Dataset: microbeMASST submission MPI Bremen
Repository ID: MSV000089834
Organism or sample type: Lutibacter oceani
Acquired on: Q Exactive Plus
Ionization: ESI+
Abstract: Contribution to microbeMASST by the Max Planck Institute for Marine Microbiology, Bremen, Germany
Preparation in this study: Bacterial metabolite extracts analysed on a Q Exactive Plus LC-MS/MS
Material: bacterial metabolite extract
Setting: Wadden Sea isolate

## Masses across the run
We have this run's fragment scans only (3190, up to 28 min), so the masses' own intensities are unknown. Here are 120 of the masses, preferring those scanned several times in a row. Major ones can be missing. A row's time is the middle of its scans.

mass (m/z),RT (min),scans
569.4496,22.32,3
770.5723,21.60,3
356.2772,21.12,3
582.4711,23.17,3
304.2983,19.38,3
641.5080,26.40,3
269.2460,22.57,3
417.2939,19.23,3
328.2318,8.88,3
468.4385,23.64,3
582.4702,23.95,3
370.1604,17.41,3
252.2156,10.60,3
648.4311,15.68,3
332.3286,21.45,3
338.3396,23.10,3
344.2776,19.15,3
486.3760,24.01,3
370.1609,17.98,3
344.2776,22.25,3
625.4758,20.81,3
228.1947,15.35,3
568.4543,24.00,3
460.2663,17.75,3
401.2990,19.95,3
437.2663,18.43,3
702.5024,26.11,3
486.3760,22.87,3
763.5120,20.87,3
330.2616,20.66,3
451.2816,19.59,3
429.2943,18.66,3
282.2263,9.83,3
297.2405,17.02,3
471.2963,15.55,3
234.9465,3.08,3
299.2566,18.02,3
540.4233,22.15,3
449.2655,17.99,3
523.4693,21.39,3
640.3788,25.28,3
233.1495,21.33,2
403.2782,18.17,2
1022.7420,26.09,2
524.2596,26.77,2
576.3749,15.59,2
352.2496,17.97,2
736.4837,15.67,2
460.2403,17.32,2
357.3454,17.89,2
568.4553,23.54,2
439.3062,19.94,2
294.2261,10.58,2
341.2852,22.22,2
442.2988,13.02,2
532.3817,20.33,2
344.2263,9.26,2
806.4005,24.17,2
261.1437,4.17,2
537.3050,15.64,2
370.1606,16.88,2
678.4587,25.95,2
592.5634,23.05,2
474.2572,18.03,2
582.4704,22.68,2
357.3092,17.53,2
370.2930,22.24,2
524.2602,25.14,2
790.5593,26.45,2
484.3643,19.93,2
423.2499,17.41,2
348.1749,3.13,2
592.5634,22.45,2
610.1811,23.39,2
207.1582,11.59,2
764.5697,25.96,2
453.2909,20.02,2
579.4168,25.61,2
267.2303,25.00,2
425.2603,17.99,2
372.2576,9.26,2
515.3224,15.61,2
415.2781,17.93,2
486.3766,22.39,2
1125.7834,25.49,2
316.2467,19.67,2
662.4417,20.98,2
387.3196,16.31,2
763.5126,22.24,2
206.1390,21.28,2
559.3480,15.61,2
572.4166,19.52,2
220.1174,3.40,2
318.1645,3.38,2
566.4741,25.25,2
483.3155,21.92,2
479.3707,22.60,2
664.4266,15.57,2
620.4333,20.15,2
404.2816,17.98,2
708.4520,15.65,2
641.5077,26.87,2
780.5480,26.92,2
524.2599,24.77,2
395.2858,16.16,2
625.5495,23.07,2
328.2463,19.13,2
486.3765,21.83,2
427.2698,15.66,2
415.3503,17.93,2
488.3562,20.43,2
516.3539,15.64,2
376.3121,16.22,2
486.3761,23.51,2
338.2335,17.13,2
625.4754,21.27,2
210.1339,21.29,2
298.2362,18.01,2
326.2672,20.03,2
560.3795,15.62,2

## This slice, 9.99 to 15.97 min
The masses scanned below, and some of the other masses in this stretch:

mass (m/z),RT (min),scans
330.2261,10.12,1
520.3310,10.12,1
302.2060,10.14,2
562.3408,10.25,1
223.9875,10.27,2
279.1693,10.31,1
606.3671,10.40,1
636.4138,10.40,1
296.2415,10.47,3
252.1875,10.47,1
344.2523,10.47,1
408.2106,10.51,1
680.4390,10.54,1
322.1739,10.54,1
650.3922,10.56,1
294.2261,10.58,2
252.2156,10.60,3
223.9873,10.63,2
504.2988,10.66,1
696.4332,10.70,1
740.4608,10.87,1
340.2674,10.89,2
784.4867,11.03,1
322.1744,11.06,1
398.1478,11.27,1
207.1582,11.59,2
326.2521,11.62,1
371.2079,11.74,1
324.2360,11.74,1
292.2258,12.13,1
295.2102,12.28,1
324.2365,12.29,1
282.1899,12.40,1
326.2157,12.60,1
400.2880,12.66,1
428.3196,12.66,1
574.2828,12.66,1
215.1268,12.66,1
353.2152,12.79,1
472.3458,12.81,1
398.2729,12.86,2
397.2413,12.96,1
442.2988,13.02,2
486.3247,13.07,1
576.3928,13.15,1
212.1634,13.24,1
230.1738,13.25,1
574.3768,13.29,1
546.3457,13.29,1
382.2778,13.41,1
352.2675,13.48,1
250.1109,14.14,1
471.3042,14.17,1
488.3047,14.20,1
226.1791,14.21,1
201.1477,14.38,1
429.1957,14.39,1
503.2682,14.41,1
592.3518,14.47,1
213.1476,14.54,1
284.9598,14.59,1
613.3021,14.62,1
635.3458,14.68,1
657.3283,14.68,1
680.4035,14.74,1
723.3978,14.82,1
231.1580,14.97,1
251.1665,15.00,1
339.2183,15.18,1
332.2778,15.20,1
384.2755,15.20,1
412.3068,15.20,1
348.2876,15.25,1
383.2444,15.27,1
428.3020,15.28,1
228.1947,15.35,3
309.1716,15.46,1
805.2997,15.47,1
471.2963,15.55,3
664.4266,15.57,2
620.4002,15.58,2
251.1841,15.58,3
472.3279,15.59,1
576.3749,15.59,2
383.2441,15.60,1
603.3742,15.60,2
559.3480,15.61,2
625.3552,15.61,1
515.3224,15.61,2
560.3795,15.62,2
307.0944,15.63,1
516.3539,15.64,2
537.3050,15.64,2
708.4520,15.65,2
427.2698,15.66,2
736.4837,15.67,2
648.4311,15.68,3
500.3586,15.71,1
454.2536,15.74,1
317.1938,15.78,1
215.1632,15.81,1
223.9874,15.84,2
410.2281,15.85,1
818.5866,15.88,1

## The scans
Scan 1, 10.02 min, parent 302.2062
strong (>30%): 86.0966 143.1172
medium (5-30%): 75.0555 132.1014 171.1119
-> Likely formula C14H27N3O4 ([M+H]+, ion C14H28N3O4+). Confidence 0.99.
Annotated peaks: 171.1119 C8H15N2O2+; 143.1172 C7H15N2O+; 132.1014 C6H14NO2+; 86.0966 C5H12N+; 75.0555 C2H7N2O+
Candidates for C14H27N3O4 [M+H]+, with the chance of each: 17% Gly-Ile-Ile, CCC(C)C(NC(=O)C(NC(=O)CN)C(C)CC)C(=O)O; 5% Gly-Leu-Ile, CCC(C)C(NC(=O)C(CC(C)C)NC(=O)CN)C(=O)O; 4% Gly-Ile-Leu, CCC(C)C(NC(=O)CN)C(=O)NC(CC(C)C)C(=O)O; 74% other

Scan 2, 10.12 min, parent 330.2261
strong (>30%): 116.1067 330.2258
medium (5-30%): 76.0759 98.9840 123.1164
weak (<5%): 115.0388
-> Likely formula C17H31NO5 ([M+H]+, ion C17H32NO5+). Confidence 0.94.
Annotated peaks: 330.2258 precursor; 123.1164 C9H15+; 116.1067 C6H14NO+; 76.0759 C3H10NO+
Candidates for C17H31NO5 [M+H]+, with the chance of each: 9% COCCN1C(C)(C)CC(OC(=O)CCCC(=O)O)CC1(C)C (in silico); 6% COCCN1C(C)(C)CC(OC(=O)CCC(=O)OC)CC1(C)C (in silico); 85% other

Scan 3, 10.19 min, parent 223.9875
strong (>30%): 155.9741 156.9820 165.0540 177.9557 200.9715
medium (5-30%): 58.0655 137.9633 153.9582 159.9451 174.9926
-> Reads as inorganic or metal-containing ion. Confidence 0.80.

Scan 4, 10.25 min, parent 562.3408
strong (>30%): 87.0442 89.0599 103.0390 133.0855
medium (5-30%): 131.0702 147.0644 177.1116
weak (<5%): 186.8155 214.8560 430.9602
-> Likely formula C24H48O13 ([M+NH4]+, ion C24H52NO13+). Confidence 0.98.
Annotated peaks: 177.1116 C8H17O4+; 147.0644 C6H11O4+; 133.0855 C6H13O3+; 131.0702 C6H11O3+; 103.0390 C4H7O3+; 89.0599 C4H9O2+; 87.0442 C4H7O2+
Candidates for C24H48O13 [M+NH4]+, with the chance of each: 19% CCOC(=O)COCCOCCOCCOCCOCCOCCOCCOCCOCCOCCO (in silico); 3% COC(=O)CCOCCOCCOCCOCCOCCOCCOCCOCCOCCOCCO; 78% other

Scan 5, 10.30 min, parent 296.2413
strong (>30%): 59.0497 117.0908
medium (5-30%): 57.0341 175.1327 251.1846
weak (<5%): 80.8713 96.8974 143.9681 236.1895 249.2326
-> Likely formula C14H30O5 ([M+NH4]+, ion C14H34NO5+). Confidence 0.71.
Annotated peaks: 251.1846 C12H27O5+; 117.0908 C6H13O2+; 59.0497 C3H7O+; 57.0341 C3H5O+
Candidates for C14H30O5 [M+NH4]+, with the chance of each: 27% CCOCC(C)OCC(C)OCC(C)OCC(C)O; 8% 2-[2-[2-(2-ethoxypropoxy)propoxy]propoxy]propan-1-ol, CCOC(C)COC(C)COC(C)COC(C)CO; 3% CCOCCCOCCCOCCCOCCCO (in silico); 62% other

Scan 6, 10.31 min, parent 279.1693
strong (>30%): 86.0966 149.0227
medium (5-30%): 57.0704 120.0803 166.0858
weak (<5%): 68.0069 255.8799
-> Likely formula C15H22N2O3 ([M+H]+, ion C15H23N2O3+). Confidence 0.99.
Annotated peaks: 166.0858 C9H12NO2+; 149.0227 C8H5O3+; 120.0803 C8H10N+; 86.0966 C5H12N+; 57.0704 C4H9+
Candidates for C15H22N2O3 [M+H]+, with the chance of each: 17% H-Ile-Phe, CCC(C)C(N)C(=O)NC(Cc1ccccc1)C(=O)O; 6% H-Leu-Phe-OH, CC(C)CC(N)C(=O)NC(Cc1ccccc1)C(=O)O; 77% other

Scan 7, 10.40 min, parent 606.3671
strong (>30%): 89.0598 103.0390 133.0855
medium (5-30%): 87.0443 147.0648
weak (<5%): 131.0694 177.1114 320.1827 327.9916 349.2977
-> Likely formula C26H52O14 ([M+NH4]+, ion C26H56NO14+). Confidence 0.97.
Annotated peaks: 147.0648 C6H11O4+; 133.0855 C6H13O3+; 131.0694 C6H11O3+; 103.0390 C4H7O3+; 89.0598 C4H9O2+; 87.0443 C4H7O2+
Candidates for C26H52O14 [M+NH4]+, with the chance of each: 11% CCOC(=O)COCCOCCOCCOCCOCCOCCOCCOCCOCCOCCOCCO (in silico); 6% COC(=O)CCOCCOCCOCCOCCOCCOCCOCCOCCOCCOCCOCCO; 83% other

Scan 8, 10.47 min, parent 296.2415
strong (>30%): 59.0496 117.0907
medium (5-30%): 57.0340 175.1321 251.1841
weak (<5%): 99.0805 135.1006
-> Likely formula C14H30O5 ([M+NH4]+, ion C14H34NO5+). Confidence 0.71.
Annotated peaks: 251.1841 C12H27O5+; 117.0907 C6H13O2+; 59.0496 C3H7O+; 57.0340 C3H5O+
Candidates for C14H30O5 [M+NH4]+, with the chance of each: 27% CCOCC(C)OCC(C)OCC(C)OCC(C)O; 8% 2-[2-[2-(2-ethoxypropoxy)propoxy]propoxy]propan-1-ol, CCOC(C)COC(C)COC(C)COC(C)CO; 3% CCOCCCOCCCOCCCOCCCO (in silico); 62% other

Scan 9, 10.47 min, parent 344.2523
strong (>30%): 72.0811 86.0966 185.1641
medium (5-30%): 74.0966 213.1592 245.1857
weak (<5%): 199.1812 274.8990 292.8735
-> Likely formula C17H33N3O4 ([M+H]+, ion C17H34N3O4+). Confidence 0.98. Likely class: Polypeptides.
Annotated peaks: 245.1857 C12H25N2O3+; 213.1592 C11H21N2O2+; 185.1641 C10H21N2O+; 86.0966 C5H12N+; 74.0966 C4H12N+; 72.0811 C4H10N+
Candidates for C17H33N3O4 [M+H]+, with the chance of each: 6% Val-Ile-Ile, CCC(C)C(NC(=O)C(NC(=O)C(N)C(C)C)C(C)CC)C(=O)O; 4% Val-Ile-Leu, CCC(C)C(NC(=O)C(N)C(C)C)C(=O)NC(CC(C)C)C(=O)O; 3% Val-Leu-Ile, CCC(C)C(NC(=O)C(CC(C)C)NC(=O)C(N)C(C)C)C(=O)O; 87% other

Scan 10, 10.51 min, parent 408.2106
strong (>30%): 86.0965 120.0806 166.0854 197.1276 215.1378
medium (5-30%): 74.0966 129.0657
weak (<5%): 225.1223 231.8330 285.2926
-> [M+H]+ of C20H29N3O6; a weak lead is Glu-Ile-Phe, CCC(C)C(NC(=O)C(N)CCC(=O)O)C(=O)NC(Cc1ccccc1)C(=O)O or something close to it. Confidence 0.53.
Annotated peaks: 225.1223 C11H17N2O3+; 215.1378 C10H19N2O3+; 197.1276 C10H17N2O2+; 166.0854 C9H12NO2+; 129.0657 C5H9N2O2+; 120.0806 C8H10N+; 86.0965 C5H12N+; 74.0966 C4H12N+

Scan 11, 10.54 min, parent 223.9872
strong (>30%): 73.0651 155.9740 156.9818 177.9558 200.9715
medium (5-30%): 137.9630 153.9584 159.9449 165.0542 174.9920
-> Reads as inorganic or metal-containing ion. Confidence 0.80.

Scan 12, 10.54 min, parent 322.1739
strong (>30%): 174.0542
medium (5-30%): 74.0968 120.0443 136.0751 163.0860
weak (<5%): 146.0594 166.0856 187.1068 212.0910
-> Likely formula C16H23N3O4 ([M+H]+, ion C16H24N3O4+). Confidence 1.00. Likely class: Carboxylic acids and derivatives.
Annotated peaks: 174.0542 C10H8NO2+; 166.0856 C9H12NO2+; 163.0860 C9H11N2O+; 146.0594 C9H8NO+; 136.0751 C8H10NO+; 120.0443 C7H6NO+; 74.0968 C4H12N+
Candidates for C16H23N3O4 [M+H]+, with the chance of each: 10% CC(C)CC(NC(=O)C(N)CC(=O)c1ccccc1N)C(=O)O (in silico); 8% CCC(C)C(NC(=O)C(N)CC(=O)c1ccccc1N)C(=O)O (in silico); 82% other

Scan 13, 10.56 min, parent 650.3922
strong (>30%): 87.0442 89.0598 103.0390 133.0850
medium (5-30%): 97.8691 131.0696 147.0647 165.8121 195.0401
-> Likely formula C28H56O15 ([M+NH4]+, ion C28H60NO15+). Confidence 0.96. Likely class: Carboxylic acids and derivatives.
Annotated peaks: 147.0647 C6H11O4+; 133.0850 C6H13O3+; 131.0696 C6H11O3+; 103.0390 C4H7O3+; 89.0598 C4H9O2+; 87.0442 C4H7O2+
Candidates for C28H56O15 [M+NH4]+, with the chance of each: 6% CCOC(=O)COCCOCCOCCOCCOCCOCCOCCOCCOCCOCCOCCOCCO (in silico); 4% COC(=O)CCOCCOCCOCCOCCOCCOCCOCCOCCOCCOCCOCCOCCO; 90% other

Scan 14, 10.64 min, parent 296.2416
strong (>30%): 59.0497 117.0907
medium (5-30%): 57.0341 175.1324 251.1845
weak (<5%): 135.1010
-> Likely formula C14H30O5 ([M+NH4]+, ion C14H34NO5+). Confidence 0.71.
Annotated peaks: 251.1845 C12H27O5+; 117.0907 C6H13O2+; 59.0497 C3H7O+; 57.0341 C3H5O+
Candidates for C14H30O5 [M+NH4]+, with the chance of each: 27% CCOCC(C)OCC(C)OCC(C)OCC(C)O; 8% 2-[2-[2-(2-ethoxypropoxy)propoxy]propoxy]propan-1-ol, CCOC(C)COC(C)COC(C)COC(C)CO; 3% CCOCCCOCCCOCCCOCCCO (in silico); 62% other

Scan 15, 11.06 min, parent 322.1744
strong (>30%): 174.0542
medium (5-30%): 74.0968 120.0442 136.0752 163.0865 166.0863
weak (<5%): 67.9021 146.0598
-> Likely formula C16H23N3O4 ([M+H]+, ion C16H24N3O4+). Confidence 1.00. Likely class: Carboxylic acids and derivatives.
Annotated peaks: 174.0542 C10H8NO2+; 166.0863 C9H12NO2+; 163.0865 C9H11N2O+; 136.0752 C8H10NO+; 120.0442 C7H6NO+; 74.0968 C4H12N+
Candidates for C16H23N3O4 [M+H]+, with the chance of each: 10% CC(C)CC(NC(=O)C(N)CC(=O)c1ccccc1N)C(=O)O (in silico); 8% CCC(C)C(NC(=O)C(N)CC(=O)c1ccccc1N)C(=O)O (in silico); 82% other

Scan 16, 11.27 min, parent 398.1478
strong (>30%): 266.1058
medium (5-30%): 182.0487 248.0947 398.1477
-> [M+H]+ of C16H23N5O5S, probably 2-Methylthioribosyl-trans-zeatin, CSc1nc(NCC=C(C)CO)c2ncn(C3OC(CO)C(O)C3O)c2n1. Confidence 0.71.
Annotated peaks: 398.1477 precursor; 248.0947 C10H18NO4S+
Candidates for C16H23N5O5S [M+H]+, with the chance of each: 71% 2-Methylthioribosyl-trans-zeatin, CSc1nc(NCC=C(C)CO)c2ncn(C3OC(CO)C(O)C3O)c2n1; 29% other

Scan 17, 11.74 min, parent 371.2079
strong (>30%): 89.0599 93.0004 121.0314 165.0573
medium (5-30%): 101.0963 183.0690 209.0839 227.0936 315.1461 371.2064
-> Likely formula C16H34O7S ([M+H]+, ion C16H35O7S+). Confidence 0.90.
Annotated peaks: 371.2064 precursor; 315.1461 C12H27O7S+; 227.0936 C8H19O5S+; 209.0839 C8H17O4S+; 183.0690 C6H15O4S+; 165.0573 C6H13O3S+; 121.0314 C4H9O2S+; 101.0963 C6H13O+; 93.0004 C2H5O2S+; 89.0599 C4H9O2+
Candidates for C16H34O7S [M+H]+, with the chance of each: 19% CCCCOCCOCCOCCOCCOCCS(=O)(=O)CC (in silico); 81% other

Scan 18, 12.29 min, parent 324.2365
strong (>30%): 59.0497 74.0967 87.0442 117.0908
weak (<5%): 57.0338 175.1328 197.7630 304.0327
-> Tentative composition C15H34NO6+. Confidence 0.86.
Annotated peaks: 117.0908 C6H13O2+; 87.0442 C4H7O2+; 59.0497 C3H7O+

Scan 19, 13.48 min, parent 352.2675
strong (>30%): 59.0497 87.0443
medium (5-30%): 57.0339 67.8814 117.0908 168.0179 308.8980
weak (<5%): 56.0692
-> Likely formula C17H34O6 ([M+NH4]+, ion C17H38NO6+). Confidence 0.82.
Annotated peaks: 117.0908 C6H13O2+; 87.0443 C4H7O2+; 59.0497 C3H7O+; 57.0339 C3H5O+

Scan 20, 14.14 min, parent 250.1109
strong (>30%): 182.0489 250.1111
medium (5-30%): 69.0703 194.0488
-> [M+H]+ of C11H15N5S; best candidate, uncertain: N-(3-methylbut-2-enyl)-2-methylsulfanyl-7H-purin-6-amine, CSc1nc(NCC=C(C)C)c2[nH]cnc2n1. Confidence 0.62.
Annotated peaks: 250.1111 precursor; 194.0488 C7H8N5S+; 182.0489 C6H8N5S+; 69.0703 C5H9+
Candidates for C11H15N5S [M+H]+, with the chance of each: 62% N-(3-methylbut-2-enyl)-2-methylsulfanyl-7H-purin-6-amine, CSc1nc(NCC=C(C)C)c2[nH]cnc2n1; 38% other

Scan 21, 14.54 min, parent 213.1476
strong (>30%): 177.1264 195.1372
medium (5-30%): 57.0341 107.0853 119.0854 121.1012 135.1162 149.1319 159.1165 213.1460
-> Likely formula C12H20O3 ([M+H]+, ion C12H21O3+). Confidence 0.83.
Annotated peaks: 213.1460 precursor; 195.1372 C12H19O2+; 177.1264 C12H17O+; 159.1165 C12H15+; 149.1319 C11H17+; 135.1162 C10H15+; 121.1012 C9H13+; 119.0854 C9H11+; 107.0853 C8H11+; 57.0341 C3H5O+

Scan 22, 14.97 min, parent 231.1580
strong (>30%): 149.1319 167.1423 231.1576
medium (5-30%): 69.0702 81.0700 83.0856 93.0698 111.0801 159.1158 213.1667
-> Likely formula C12H22O4 ([M+H]+, ion C12H23O4+). Confidence 0.96.
Annotated peaks: 231.1576 precursor; 167.1423 C11H19O+; 159.1158 C12H15+; 149.1319 C11H17+; 111.0801 C7H11O+; 93.0698 C7H9+; 83.0856 C6H11+; 81.0700 C6H9+; 69.0702 C5H9+
Candidates for C12H22O4 [M+H]+, with the chance of each: 39% Dodecanedioic acid, O=C(O)CCCCCCCCCCC(=O)O; 61% other

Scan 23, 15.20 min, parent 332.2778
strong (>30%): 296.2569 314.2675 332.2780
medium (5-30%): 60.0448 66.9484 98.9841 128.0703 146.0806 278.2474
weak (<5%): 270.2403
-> Likely formula C18H37NO4 ([M+H]+, ion C18H38NO4+). Confidence 0.98.
Annotated peaks: 332.2780 precursor; 314.2675 C18H36NO3+; 296.2569 C18H34NO2+; 278.2474 C18H32NO+; 146.0806 C6H12NO3+; 128.0703 C6H10NO2+; 60.0448 C2H6NO+
Candidates for C18H37NO4 [M+H]+, with the chance of each: 21% CCCCCCCCCCCCC(O)C1NC(CO)C(O)C1O; 18% batzellaside A, CCCCCCCCCCC(O)CC1CC(O)C(O)C(CO)N1; 7% 1-dodecyl-2-(hydroxymethyl)piperidine-3,4,5-triol, CCCCCCCCCCCCN1CC(O)C(O)C(O)C1CO; 3% CCCCCCCCCCC(O)CC1NC(CO)C(O)CC1O (in silico); 51% other

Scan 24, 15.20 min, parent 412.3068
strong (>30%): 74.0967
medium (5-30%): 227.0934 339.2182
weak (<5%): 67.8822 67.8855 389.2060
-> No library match. Tentative formulas, best first: C22H43N3O2P+ 0.09. Low-mass fragments fit 74.0967 C4H12N+.

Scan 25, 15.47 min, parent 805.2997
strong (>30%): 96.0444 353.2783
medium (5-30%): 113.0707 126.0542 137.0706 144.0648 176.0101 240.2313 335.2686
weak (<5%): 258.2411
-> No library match. No formula scored well. Low-mass fragments fit 144.0648 C6H10NO3+, 137.0706 C7H9N2O+, 113.0707 C5H9N2O+, 96.0444 C5H6NO+.

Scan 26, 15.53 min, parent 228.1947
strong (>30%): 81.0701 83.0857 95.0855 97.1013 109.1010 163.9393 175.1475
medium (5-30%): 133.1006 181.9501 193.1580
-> Composition C13H26NO2+; not identified further. Confidence 1.00. Likely class: Fatty Acyls.
Annotated peaks: 193.1580 C13H21O+; 175.1475 C13H19+; 133.1006 C10H13+; 109.1010 C8H13+; 97.1013 C7H13+; 95.0855 C7H11+; 83.0857 C6H11+; 81.0701 C6H9+

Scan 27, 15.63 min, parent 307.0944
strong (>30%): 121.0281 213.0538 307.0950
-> Likely formula C19H14O4 ([M+H]+, ion C19H15O4+). Confidence 0.97.
Annotated peaks: 307.0950 precursor; 213.0538 C13H9O3+; 121.0281 C7H5O2+
Candidates for C19H14O4 [M+H]+, with the chance of each: 15% O=C(c1ccc(O)cc1)c1ccc(O)cc1-c1ccc(O)cc1; 4% [4-(4-hydroxyphenoxy)phenyl]-(4-hydroxyphenyl)methanone, O=C(c1ccc(O)cc1)c1ccc(Oc2ccc(O)cc2)cc1; 81% other

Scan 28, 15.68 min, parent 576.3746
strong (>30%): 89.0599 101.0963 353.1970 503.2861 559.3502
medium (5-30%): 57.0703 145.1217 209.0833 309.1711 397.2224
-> Likely formula C26H54O10S ([M+NH4]+, ion C26H58NO10S+). Confidence 0.81.
Annotated peaks: 559.3502 C26H55O10S+; 503.2861 C22H47O10S+; 309.1711 C14H29O5S+; 209.0833 C8H17O4S+; 145.1217 C8H17O2+; 101.0963 C6H13O+; 89.0599 C4H9O2+; 57.0703 C4H9+

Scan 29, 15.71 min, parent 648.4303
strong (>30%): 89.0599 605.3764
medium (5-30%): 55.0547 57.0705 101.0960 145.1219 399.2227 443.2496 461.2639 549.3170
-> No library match. No formula scored well. Low-mass fragments fit 145.1219 C8H17O2+, 101.0960 C6H13O+, 89.0599 C4H9O2+, 57.0705 C4H9+, 55.0547 C4H7+.

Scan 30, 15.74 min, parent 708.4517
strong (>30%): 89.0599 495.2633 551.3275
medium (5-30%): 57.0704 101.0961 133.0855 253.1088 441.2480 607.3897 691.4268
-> Tentative composition C32H70NO13S+. A better scan would help confirm this.

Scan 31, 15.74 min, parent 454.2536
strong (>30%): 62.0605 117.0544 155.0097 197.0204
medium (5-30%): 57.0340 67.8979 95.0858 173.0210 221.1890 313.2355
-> Tentative composition C20H41NO8P+. Confidence 0.51.
Annotated peaks: 313.2355 C18H33O4+; 221.1890 C15H25O+; 197.0204 C5H10O6P+; 173.0210 C3H10O6P+; 155.0097 C3H8O5P+; 117.0544 C5H9O3+; 95.0858 C7H11+; 57.0340 C3H5O+

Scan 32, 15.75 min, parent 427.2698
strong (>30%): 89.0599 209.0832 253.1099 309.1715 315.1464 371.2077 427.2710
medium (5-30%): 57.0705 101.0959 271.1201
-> Likely formula C20H42O7S ([M+H]+, ion C20H43O7S+). Confidence 0.81.
Annotated peaks: 427.2710 precursor; 371.2077 C16H35O7S+; 315.1464 C12H27O7S+; 309.1715 C14H29O5S+; 271.1201 C10H23O6S+; 253.1099 C10H21O5S+; 209.0832 C8H17O4S+; 101.0959 C6H13O+; 89.0599 C4H9O2+; 57.0705 C4H9+
Candidates for C20H42O7S [M+H]+, with the chance of each: 11% CCCCOCCOCCOCCS(=O)CCOCCOCCOCCCC (in silico); 89% other

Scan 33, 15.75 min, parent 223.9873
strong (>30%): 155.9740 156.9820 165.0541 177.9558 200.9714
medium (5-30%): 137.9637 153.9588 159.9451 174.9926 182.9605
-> Reads as inorganic or metal-containing ion. Confidence 0.80.

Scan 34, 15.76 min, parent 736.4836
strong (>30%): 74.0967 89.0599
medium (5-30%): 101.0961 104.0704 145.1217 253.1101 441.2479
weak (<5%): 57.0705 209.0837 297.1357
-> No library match. No formula scored well. Low-mass fragments fit 104.0704 C4H10NO2+, 101.0961 C6H13O+, 89.0599 C4H9O2+, 74.0967 C4H12N+.

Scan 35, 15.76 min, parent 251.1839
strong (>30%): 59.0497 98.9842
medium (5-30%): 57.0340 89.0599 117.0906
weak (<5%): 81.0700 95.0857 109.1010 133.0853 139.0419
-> [M+H]+ of C12H26O5; a weak lead is Tetrapropylene glycol, CC(O)COC(C)COC(C)COC(C)CO or something close to it. Confidence 0.51.
Annotated peaks: 117.0906 C6H13O2+; 89.0599 C4H9O2+; 59.0497 C3H7O+; 57.0340 C3H5O+
Candidates for C12H26O5 [M+H]+, with the chance of each: 41% Tetrapropylene glycol, CC(O)COC(C)COC(C)COC(C)CO; 10% 3-[3-[3-(3-hydroxypropoxy)propoxy]propoxy]propan-1-ol, OCCCOCCCOCCCOCCCO; 6% CC(O)COCC(C)OC(C)COCC(C)O; 6% CC(O)COC(C)COCC(C)OCC(C)O; 6% 1-[2-[2-(2-hydroxypropoxy)propoxy]propoxy]propan-2-ol, CC(O)COCC(C)OCC(C)OCC(C)O; 31% other

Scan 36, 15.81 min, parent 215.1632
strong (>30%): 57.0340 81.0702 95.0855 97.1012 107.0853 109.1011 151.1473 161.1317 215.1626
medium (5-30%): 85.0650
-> Likely formula C12H22O3 ([M+H]+, ion C12H23O3+). Confidence 0.85.
Annotated peaks: 215.1626 precursor; 161.1317 C12H17+; 151.1473 C11H19+; 109.1011 C8H13+; 107.0853 C8H11+; 97.1012 C7H13+; 95.0855 C7H11+; 85.0650 C5H9O+; 81.0702 C6H9+; 57.0340 C3H5O+

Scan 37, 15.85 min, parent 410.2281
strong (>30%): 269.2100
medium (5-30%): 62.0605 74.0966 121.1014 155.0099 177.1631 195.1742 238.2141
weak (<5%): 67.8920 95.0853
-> lysophosphatidylethanolamine; LPE 13:1; C18H36NO7P; [M+H]+. The chain is known only by its carbons and double bonds.
Annotated peaks: 269.2100 C16H29O3+; 195.1742 C13H23O+; 177.1631 C13H21+; 155.0099 C3H8O5P+; 121.1014 C9H13+; 95.0853 C7H11+; 74.0966 C4H12N+; 62.0605 C2H8NO+

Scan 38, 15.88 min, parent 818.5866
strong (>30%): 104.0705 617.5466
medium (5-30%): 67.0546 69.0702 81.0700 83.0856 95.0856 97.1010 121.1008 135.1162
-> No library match. No formula scored well. Low-mass fragments fit 135.1162 C10H15+, 121.1008 C9H13+, 104.0705 C4H10NO2+, 97.1010 C7H13+, 95.0856 C7H11+, 83.0856 C6H11+, 81.0700 C6H9+, 69.0702 C5H9+, 67.0546 C5H7+.

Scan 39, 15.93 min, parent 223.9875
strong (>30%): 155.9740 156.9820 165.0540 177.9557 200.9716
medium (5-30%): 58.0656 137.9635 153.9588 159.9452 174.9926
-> Reads as inorganic or metal-containing ion. Confidence 0.80.

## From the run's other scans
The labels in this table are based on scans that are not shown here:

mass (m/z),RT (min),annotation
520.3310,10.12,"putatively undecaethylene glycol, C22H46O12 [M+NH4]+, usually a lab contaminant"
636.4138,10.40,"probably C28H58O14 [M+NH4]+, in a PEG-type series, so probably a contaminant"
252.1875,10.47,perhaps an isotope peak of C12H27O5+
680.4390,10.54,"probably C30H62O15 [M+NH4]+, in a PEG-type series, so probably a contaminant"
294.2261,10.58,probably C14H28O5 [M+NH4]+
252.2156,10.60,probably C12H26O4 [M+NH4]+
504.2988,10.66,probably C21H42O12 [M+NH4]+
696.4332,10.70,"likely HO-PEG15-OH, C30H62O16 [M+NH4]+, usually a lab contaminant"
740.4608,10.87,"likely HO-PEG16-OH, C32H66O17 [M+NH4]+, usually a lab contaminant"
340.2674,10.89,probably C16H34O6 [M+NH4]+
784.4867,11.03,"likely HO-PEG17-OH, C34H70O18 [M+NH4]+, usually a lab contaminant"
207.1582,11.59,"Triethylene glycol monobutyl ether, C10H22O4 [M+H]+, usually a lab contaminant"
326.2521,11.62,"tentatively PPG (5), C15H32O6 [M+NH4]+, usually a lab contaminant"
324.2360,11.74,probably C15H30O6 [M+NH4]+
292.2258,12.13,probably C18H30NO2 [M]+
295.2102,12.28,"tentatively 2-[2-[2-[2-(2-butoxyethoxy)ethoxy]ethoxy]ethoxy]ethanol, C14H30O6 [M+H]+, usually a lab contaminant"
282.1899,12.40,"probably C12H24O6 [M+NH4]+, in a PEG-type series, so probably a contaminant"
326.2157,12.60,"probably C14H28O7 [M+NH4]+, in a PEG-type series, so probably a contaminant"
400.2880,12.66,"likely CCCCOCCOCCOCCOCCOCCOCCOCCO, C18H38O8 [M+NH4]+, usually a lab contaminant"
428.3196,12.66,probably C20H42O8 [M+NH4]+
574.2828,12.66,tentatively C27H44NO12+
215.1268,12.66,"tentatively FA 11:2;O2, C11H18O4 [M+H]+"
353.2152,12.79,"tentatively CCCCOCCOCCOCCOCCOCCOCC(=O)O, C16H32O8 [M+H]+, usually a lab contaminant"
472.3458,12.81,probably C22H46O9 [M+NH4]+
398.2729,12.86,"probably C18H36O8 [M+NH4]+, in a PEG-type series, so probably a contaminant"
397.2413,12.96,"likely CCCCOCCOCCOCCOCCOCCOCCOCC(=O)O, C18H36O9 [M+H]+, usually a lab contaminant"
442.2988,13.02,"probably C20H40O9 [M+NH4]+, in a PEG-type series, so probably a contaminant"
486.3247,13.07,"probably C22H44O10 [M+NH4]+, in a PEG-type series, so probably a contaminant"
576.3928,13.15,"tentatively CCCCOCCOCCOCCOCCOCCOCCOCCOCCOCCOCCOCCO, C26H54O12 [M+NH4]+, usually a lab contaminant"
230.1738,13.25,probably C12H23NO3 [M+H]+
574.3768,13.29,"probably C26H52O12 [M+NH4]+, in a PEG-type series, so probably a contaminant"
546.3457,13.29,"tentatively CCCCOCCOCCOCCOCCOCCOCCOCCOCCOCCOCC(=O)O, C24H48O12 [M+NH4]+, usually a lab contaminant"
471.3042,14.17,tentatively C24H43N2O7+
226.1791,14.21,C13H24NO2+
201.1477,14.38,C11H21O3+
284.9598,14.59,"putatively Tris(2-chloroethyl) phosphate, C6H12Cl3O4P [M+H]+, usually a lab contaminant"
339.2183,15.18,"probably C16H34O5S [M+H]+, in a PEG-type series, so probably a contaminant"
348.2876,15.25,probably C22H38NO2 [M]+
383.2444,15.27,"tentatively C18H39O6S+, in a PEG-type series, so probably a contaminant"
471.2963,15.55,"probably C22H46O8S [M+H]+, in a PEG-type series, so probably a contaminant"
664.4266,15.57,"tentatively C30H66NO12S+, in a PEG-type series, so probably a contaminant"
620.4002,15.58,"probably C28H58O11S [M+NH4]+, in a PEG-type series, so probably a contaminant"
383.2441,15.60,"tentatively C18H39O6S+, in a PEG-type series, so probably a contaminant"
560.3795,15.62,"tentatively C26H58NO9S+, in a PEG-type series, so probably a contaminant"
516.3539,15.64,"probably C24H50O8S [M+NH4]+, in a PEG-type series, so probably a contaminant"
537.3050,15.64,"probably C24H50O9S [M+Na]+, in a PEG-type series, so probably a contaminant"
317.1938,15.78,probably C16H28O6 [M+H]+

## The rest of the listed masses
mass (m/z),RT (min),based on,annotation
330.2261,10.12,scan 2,probably C17H31NO5 [M+H]+
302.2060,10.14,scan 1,probably C14H27N3O4 [M+H]+
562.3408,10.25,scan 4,"probably C24H48O13 [M+NH4]+, in a PEG-type series, so probably a contaminant"
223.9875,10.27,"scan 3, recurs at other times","probably an inorganic or metal-containing ion (perhaps background, or a peak's tail)"
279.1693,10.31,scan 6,probably C15H22N2O3 [M+H]+
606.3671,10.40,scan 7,"probably C26H52O14 [M+NH4]+, in a PEG-type series, so probably a contaminant"
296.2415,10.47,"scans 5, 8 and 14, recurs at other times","probably C14H30O5 [M+NH4]+ (perhaps background, or a peak's tail)"
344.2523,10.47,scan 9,probably C17H33N3O4 [M+H]+
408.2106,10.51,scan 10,"tentatively Glu-Ile-Phe or an isomer, C20H29N3O6 [M+H]+"
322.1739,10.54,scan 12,probably C16H23N3O4 [M+H]+
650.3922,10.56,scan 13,"probably C28H56O15 [M+NH4]+, in a PEG-type series, so probably a contaminant"
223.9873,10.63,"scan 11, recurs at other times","probably an inorganic or metal-containing ion (perhaps background, or a peak's tail)"
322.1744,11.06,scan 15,probably C16H23N3O4 [M+H]+
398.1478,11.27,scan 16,"likely 2-Methylthioribosyl-trans-zeatin, C16H23N5O5S [M+H]+"
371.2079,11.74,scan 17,probably C16H34O7S [M+H]+
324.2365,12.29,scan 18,tentatively C15H34NO6+
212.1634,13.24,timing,probably [M+H-H2O]+ of the molecule that gives 230.1738 (C12H23NO3)
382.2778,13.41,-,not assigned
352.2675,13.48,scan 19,probably C17H34O6 [M+NH4]+
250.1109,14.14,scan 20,"tentatively N-(3-methylbut-2-enyl)-2-methylsulfanyl-7H-purin-6-amine, C11H15N5S [M+H]+"
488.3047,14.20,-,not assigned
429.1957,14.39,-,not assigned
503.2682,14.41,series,"likely a PEG-type polymer or detergent, one of a series 44.026 Da apart in neutral mass"
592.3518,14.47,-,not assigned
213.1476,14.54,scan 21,probably C12H20O3 [M+H]+
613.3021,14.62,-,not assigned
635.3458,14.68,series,"likely a PEG-type polymer or detergent, one of a series 44.026 Da apart in neutral mass"
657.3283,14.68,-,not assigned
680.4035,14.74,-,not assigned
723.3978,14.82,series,"likely a PEG-type polymer or detergent, one of a series 44.026 Da apart in neutral mass"
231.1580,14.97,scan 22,probably C12H22O4 [M+H]+
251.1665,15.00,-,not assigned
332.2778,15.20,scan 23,probably C18H37NO4 [M+H]+
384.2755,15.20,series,"likely a PEG-type polymer or detergent, one of a series 44.026 Da apart in neutral mass"
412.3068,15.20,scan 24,not assigned
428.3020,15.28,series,"likely a PEG-type polymer or detergent, one of a series 44.026 Da apart in neutral mass"
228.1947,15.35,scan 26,C13H26NO2+
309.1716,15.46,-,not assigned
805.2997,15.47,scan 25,not assigned
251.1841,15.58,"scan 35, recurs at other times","tentatively Tetrapropylene glycol or an isomer, C12H26O5 [M+H]+, usually a lab contaminant (perhaps background, or a peak's tail)"
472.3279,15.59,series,"likely a PEG-type polymer or detergent, one of a series 44.026 Da apart in neutral mass"
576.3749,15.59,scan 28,"probably C26H54O10S [M+NH4]+, in a PEG-type series, so probably a contaminant"
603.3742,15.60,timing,"probably [M+H]+ of the molecule that gives 620.4002 (C28H58O11S), in a PEG-type series, so probably a contaminant"
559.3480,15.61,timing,"probably [M+H]+ of the molecule that gives 576.3749 (C26H54O10S), in a PEG-type series, so probably a contaminant"
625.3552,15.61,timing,"probably [M+Na]+ of the molecule that gives 620.4002 (C28H58O11S), in a PEG-type series, so probably a contaminant"
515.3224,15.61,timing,"probably [M+H]+ of the molecule that gives 537.3050 (C24H50O9S), in a PEG-type series, so probably a contaminant"
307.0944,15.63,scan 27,probably C19H14O4 [M+H]+
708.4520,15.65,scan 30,"tentatively C32H70NO13S+, in a PEG-type series, so probably a contaminant"
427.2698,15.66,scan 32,"probably C20H42O7S [M+H]+, in a PEG-type series, so probably a contaminant"
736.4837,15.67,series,"likely a PEG-type polymer or detergent, one of a series 44.026 Da apart in neutral mass"
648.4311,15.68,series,"likely a PEG-type polymer or detergent, one of a series 44.026 Da apart in neutral mass"
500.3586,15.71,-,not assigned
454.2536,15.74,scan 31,tentatively C20H41NO8P+
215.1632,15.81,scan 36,probably C12H22O3 [M+H]+
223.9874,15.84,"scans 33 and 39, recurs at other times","probably an inorganic or metal-containing ion (perhaps background, or a peak's tail)"
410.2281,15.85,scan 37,"LPE 13:1, C18H36NO7P [M+H]+"
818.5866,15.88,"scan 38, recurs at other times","not assigned (perhaps background, or a peak's tail)"

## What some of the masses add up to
- At 13.25 min, 2 masses probably come from one molecule, C12H23NO3: 230.1738 [M+H]+ and 212.1634 [M+H-H2O]+.
- At 15.58 min, 3 masses probably come from one molecule, C28H58O11S, in a PEG-type series, so probably a contaminant: 620.4002 [M+NH4]+, 603.3742 [M+H]+ and 625.3552 [M+Na]+.
- At 15.59 min, 2 masses probably come from one molecule, C26H54O10S, in a PEG-type series, so probably a contaminant: 576.3749 [M+NH4]+ and 559.3480 [M+H]+.
- At 15.64 min, 2 masses probably come from one molecule, C24H50O9S, in a PEG-type series, so probably a contaminant: 537.3050 [M+Na]+ and 515.3224 [M+H]+.